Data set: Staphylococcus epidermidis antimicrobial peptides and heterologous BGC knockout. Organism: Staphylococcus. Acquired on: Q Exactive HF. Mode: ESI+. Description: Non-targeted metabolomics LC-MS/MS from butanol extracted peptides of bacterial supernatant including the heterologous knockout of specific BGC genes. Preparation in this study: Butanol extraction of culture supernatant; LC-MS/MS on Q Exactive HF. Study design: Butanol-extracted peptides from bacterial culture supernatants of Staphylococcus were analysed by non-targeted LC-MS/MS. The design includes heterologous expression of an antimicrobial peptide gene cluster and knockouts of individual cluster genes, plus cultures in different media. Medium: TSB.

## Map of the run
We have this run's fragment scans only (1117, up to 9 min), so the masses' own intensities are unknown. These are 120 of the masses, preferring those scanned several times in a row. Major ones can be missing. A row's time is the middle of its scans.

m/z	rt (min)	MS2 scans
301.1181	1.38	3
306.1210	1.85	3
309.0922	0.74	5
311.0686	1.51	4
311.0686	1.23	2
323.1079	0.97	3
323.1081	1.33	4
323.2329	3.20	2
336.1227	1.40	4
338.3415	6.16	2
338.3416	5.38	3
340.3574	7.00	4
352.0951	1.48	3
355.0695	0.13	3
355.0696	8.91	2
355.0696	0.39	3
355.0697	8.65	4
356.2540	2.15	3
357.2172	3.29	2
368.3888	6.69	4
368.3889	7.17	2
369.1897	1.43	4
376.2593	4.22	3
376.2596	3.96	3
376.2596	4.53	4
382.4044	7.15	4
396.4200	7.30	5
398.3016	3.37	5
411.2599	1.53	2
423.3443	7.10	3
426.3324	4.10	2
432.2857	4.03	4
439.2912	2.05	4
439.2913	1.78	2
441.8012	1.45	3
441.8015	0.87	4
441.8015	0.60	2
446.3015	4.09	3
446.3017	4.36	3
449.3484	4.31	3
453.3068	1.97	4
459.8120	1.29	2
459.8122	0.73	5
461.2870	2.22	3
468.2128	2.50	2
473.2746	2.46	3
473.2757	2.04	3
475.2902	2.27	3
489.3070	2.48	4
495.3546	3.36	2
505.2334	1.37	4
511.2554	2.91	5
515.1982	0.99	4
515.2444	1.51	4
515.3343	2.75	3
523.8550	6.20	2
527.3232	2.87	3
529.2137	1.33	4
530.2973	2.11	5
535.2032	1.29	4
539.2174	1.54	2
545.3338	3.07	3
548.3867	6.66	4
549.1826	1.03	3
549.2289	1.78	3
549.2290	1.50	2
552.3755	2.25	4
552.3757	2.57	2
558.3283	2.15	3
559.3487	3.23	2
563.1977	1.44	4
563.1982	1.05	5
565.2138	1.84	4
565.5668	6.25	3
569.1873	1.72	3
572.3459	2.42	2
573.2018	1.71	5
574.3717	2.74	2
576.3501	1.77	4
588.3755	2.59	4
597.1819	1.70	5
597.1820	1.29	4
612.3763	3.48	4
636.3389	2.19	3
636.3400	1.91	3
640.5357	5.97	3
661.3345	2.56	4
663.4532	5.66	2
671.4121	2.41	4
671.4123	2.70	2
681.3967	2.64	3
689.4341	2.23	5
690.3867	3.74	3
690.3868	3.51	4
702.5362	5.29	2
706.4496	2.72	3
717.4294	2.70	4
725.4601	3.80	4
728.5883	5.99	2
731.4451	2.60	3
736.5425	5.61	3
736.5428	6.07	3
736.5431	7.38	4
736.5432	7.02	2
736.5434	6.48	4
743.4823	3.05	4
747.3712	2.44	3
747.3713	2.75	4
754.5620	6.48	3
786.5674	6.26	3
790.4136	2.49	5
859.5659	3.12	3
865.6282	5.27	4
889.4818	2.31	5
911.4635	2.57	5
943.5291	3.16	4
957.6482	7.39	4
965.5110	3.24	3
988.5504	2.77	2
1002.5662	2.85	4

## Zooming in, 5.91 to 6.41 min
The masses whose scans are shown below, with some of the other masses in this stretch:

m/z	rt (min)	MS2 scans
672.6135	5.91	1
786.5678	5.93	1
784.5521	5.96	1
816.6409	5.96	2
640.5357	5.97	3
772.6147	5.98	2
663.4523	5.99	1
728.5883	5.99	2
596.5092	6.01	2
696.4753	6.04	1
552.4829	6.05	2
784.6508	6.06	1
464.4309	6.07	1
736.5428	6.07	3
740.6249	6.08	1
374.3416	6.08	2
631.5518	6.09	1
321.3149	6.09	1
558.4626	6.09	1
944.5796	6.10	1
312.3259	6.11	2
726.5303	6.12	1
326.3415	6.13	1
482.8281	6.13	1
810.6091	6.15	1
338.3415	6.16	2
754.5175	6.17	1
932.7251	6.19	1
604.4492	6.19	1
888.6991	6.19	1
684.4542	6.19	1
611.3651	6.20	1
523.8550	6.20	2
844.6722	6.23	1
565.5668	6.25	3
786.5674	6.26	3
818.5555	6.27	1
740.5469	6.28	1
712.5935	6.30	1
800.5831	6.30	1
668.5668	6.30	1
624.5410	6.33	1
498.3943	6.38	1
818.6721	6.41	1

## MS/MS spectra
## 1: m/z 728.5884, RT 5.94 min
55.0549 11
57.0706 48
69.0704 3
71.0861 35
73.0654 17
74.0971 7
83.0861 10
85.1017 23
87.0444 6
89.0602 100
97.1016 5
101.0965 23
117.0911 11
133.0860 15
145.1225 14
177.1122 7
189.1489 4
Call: Tentatively CCCCCCCCCCCCCCCCCCOCCOCCOCCOCCOCCOCCOCCOCCOCCOCCO or a related isomer (C38H78O11, [M+NH4]+). Estimated probability 0.68. Likely class: Organooxygen compounds.
Peak formulas, by exact mass:
55.0549 C4H7+
57.0706 C4H9+
71.0861 C5H11+
73.0654 C4H9O+
83.0861 C6H11+
85.1017 C6H13+
87.0444 C4H7O2+
97.1016 C7H13+
101.0965 C6H13O+
117.0911 C6H13O2+
145.1225 C8H17O2+

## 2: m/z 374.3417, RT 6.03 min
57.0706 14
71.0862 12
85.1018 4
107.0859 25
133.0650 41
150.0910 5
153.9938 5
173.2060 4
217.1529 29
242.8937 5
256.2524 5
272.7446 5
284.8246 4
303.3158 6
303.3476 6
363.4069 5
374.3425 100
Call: Ion C25H44NO+, likely [M+H]+ of C25H43NO; structure open. Estimated probability 0.83. Likely class: Benzene and substituted derivatives. A better scan would help confirm this.
Peak formulas, by exact mass:
57.0706 C4H9+
71.0862 C5H11+
85.1018 C6H13+
107.0859 C8H11+
133.0650 C9H9O+
150.0910 C9H12NO+
374.3425 precursor

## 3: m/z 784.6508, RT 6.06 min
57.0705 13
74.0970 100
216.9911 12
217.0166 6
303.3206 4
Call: Fragments with one fitting formula: 74.0970 C4H12N+, 57.0705 C4H9+.

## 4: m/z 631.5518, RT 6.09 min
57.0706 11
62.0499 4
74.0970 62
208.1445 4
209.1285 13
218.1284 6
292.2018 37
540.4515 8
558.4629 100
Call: Fragments with one fitting formula: 74.0970 C4H12N+. Tentative formulas, best first: C38H71N4O3+ 0.21.

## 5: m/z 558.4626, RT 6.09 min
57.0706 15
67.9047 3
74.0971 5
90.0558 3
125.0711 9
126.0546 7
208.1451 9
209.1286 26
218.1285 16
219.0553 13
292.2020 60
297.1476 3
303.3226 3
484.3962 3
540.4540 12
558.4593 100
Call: Neutral losses: H2O to 540.4540. Tentative formulas, best first: C34H60N3O3+ 0.82. Top candidate: [M+H]+ of C34H59N3O3. Under C34H60N3O3+: fragments: 540.4540 C34H58N3O2+, 292.2020 C16H26N3O2+, 218.1285 C12H16N3O+, 209.1286 C11H17N2O2+, 208.1451 C11H18N3O+, 126.0546 C6H8NO2+, 125.0711 C6H9N2O+, 90.0558 C3H8NO2+, 74.0971 C4H12N+, 57.0706 C4H9+.

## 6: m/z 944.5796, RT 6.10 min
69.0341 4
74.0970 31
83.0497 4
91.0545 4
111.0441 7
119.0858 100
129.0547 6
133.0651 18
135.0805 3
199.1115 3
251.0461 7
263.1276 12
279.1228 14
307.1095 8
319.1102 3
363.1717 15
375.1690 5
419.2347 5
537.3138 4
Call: Fragments with one fitting formula: 129.0547 C6H9O3+, 119.0858 C9H11+, 111.0441 C6H7O2+, 74.0970 C4H12N+.

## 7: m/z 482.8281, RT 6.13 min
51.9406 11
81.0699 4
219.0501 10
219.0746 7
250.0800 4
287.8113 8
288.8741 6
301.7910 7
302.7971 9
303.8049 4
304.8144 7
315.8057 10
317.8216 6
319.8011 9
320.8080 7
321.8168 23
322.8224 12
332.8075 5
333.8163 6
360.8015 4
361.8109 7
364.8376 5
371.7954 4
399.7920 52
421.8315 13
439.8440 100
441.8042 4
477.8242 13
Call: Likely inorganic or metal-containing ion. Estimated probability 0.80.

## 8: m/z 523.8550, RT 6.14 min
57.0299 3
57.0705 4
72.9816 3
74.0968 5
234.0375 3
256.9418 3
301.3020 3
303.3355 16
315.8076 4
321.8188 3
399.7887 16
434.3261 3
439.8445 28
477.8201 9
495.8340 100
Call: Likely inorganic or metal-containing ion. Estimated probability 0.80.

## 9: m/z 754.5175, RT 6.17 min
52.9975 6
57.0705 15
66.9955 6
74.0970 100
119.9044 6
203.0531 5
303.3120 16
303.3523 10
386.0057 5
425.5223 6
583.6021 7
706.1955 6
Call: Fragments with one fitting formula: 74.0970 C4H12N+, 57.0705 C4H9+.

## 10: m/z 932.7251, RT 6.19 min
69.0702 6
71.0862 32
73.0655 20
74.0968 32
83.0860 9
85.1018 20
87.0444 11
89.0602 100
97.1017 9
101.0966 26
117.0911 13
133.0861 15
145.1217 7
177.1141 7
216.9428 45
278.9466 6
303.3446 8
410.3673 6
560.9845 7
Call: Fragments with one fitting formula: 133.0861 C6H13O3+, 117.0911 C6H13O2+, 101.0966 C6H13O+, 97.1017 C7H13+, 89.0602 C4H9O2+, 87.0444 C4H7O2+, 85.1018 C6H13+, 83.0860 C6H11+, 74.0968 C4H12N+, 71.0862 C5H11+, 69.0702 C5H9+. Often a marker: 133.0861 (polyethylene glycol unit), 89.0602 (polyethylene glycol unit); isomers are possible.

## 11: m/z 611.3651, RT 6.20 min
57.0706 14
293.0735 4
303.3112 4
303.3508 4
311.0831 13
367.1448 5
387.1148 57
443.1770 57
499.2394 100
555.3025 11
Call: Tentative composition C40H52O3P+. Estimated probability 0.66.
Peak formulas, by exact mass:
57.0706 C4H9+
311.0831 C18H16O3P+
387.1148 C24H20O3P+
443.1770 C28H28O3P+
555.3025 C36H44O3P+ loss of C4H8
Chance of each structure for C40H51O3P [M+H]+:
CC(C)(C)c1ccc(OP(Oc2ccc(-c3ccccc3)cc2)Oc2ccc(C(C)(C)C)cc2C(C)(C)C)c(C(C)(C)C)c1 (in silico) (0.10)
something else (0.90)

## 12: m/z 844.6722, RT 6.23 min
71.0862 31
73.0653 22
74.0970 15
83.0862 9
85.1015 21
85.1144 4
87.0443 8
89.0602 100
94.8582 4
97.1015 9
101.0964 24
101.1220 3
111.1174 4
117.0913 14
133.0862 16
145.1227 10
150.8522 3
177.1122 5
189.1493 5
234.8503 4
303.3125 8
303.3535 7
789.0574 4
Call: Tentative composition C44H94NO13+. The call may need more than this one scan. Estimated probability 0.67.
Peak formulas, by exact mass:
71.0862 C5H11+
73.0653 C4H9O+
83.0862 C6H11+
85.1015 C6H13+
87.0443 C4H7O2+
97.1015 C7H13+
101.0964 C6H13O+
117.0913 C6H13O2+
145.1227 C8H17O2+
189.1493 C10H21O3+

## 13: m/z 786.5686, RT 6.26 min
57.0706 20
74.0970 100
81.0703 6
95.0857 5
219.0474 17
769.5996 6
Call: Fragments with one fitting formula: 81.0703 C6H9+, 74.0970 C4H12N+.

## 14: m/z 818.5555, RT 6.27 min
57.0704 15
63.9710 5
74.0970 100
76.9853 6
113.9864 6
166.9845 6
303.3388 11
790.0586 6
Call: Fragments with one fitting formula: 74.0970 C4H12N+, 57.0704 C4H9+.

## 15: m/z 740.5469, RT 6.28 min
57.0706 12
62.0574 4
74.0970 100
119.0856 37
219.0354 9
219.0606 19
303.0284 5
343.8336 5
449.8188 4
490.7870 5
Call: Fragments with one fitting formula: 119.0856 C9H11+, 74.0970 C4H12N+.

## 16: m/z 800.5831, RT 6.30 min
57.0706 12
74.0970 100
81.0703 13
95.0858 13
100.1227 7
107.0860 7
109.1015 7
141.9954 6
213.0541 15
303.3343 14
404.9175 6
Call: Fragments with one fitting formula: 109.1015 C8H13+, 107.0860 C8H11+, 95.0858 C7H11+, 81.0703 C6H9+, 74.0970 C4H12N+.

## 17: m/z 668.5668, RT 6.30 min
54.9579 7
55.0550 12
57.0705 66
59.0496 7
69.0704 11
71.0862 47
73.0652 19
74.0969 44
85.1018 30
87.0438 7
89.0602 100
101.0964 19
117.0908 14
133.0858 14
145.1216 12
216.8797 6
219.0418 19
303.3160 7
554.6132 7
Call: Composition C36H78NO9+; not identified further. A better scan would help confirm this. Estimated probability 0.93.
Peak formulas, by exact mass:
55.0550 C4H7+
57.0705 C4H9+
59.0496 C3H7O+
69.0704 C5H9+
71.0862 C5H11+
73.0652 C4H9O+
85.1018 C6H13+
87.0438 C4H7O2+
101.0964 C6H13O+
117.0908 C6H13O2+

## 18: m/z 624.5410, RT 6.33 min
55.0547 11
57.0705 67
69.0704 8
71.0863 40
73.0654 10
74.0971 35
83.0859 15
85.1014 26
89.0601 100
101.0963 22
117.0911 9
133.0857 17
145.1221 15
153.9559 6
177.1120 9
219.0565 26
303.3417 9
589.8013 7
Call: Tentative composition C34H74NO8+. Estimated probability 0.90.
Peak formulas, by exact mass:
55.0547 C4H7+
57.0705 C4H9+
69.0704 C5H9+
71.0863 C5H11+
73.0654 C4H9O+
83.0859 C6H11+
85.1014 C6H13+
101.0963 C6H13O+
117.0911 C6H13O2+
145.1221 C8H17O2+

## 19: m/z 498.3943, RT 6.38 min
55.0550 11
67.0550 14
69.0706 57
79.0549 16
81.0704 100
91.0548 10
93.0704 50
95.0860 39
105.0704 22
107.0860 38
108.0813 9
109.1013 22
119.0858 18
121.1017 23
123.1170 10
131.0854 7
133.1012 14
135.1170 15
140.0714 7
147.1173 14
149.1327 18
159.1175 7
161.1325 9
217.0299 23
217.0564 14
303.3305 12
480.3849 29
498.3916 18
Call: Composition C32H52NO3+; not identified further. Estimated probability 0.99.
Peak formulas, by exact mass:
55.0550 C4H7+
67.0550 C5H7+
69.0706 C5H9+
79.0549 C6H7+
81.0704 C6H9+
91.0548 C7H7+
93.0704 C7H9+
95.0860 C7H11+
105.0704 C8H9+
107.0860 C8H11+
108.0813 C7H10N+
109.1013 C8H13+
119.0858 C9H11+
121.1017 C9H13+
123.1170 C9H15+
131.0854 C10H11+
133.1012 C10H13+
135.1170 C10H15+
140.0714 C7H10NO2+
147.1173 C11H15+
149.1327 C11H17+
159.1175 C12H15+
161.1325 C12H17+
480.3849 C32H50NO2+ loss of H2O
498.3916 precursor

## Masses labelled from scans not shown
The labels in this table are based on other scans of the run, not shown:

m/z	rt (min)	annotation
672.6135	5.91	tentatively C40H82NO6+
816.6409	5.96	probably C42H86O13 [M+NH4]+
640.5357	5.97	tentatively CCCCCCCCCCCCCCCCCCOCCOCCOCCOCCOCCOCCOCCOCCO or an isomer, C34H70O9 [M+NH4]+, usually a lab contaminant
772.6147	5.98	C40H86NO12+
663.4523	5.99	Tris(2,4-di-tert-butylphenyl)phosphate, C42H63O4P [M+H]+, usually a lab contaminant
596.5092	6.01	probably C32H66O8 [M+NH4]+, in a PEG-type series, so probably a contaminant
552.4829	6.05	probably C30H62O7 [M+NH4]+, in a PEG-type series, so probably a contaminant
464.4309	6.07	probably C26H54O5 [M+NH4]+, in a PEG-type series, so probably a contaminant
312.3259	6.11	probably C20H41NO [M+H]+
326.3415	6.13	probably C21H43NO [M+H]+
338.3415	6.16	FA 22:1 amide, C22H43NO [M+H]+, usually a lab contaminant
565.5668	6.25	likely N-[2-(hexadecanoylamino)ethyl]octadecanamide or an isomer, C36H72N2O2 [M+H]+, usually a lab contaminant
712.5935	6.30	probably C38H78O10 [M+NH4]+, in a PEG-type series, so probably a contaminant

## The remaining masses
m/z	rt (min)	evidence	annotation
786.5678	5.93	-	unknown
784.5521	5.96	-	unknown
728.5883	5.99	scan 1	tentatively CCCCCCCCCCCCCCCCCCOCCOCCOCCOCCOCCOCCOCCOCCOCCOCCO or an isomer, C38H78O11 [M+NH4]+, usually a lab contaminant
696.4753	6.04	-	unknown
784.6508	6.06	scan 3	unknown
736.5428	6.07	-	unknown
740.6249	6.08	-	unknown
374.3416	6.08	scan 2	probably C25H43NO [M+H]+
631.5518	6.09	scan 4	unknown
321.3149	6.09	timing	probably [M+H-NH3]+ of the molecule that gives 338.3415 (FA 22:1 amide), usually a lab contaminant
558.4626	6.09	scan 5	unknown
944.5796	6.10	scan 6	unknown
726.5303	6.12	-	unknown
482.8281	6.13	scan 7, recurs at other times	probably an inorganic or metal-containing ion (perhaps background, or a peak's tail)
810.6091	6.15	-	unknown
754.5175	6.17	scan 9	unknown
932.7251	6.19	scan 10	unknown
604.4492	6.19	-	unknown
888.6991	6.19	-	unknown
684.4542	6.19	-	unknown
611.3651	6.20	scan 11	tentatively C40H52O3P+
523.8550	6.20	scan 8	probably an inorganic or metal-containing ion
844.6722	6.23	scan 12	tentatively C44H94NO13+
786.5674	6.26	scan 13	unknown
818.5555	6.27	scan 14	unknown
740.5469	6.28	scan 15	unknown
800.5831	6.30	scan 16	unknown
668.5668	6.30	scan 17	probably C36H78NO9+, in a PEG-type series, so probably a contaminant
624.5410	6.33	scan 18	tentatively C34H74NO8+, in a PEG-type series, so probably a contaminant
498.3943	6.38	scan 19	C32H52NO3+
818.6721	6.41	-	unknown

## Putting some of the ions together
- At 6.16 min, 2 masses probably come from one molecule, FA 22:1 amide (C22H43NO), usually a lab contaminant: 338.3415 [M+H]+ and 321.3149 [M+H-NH3]+.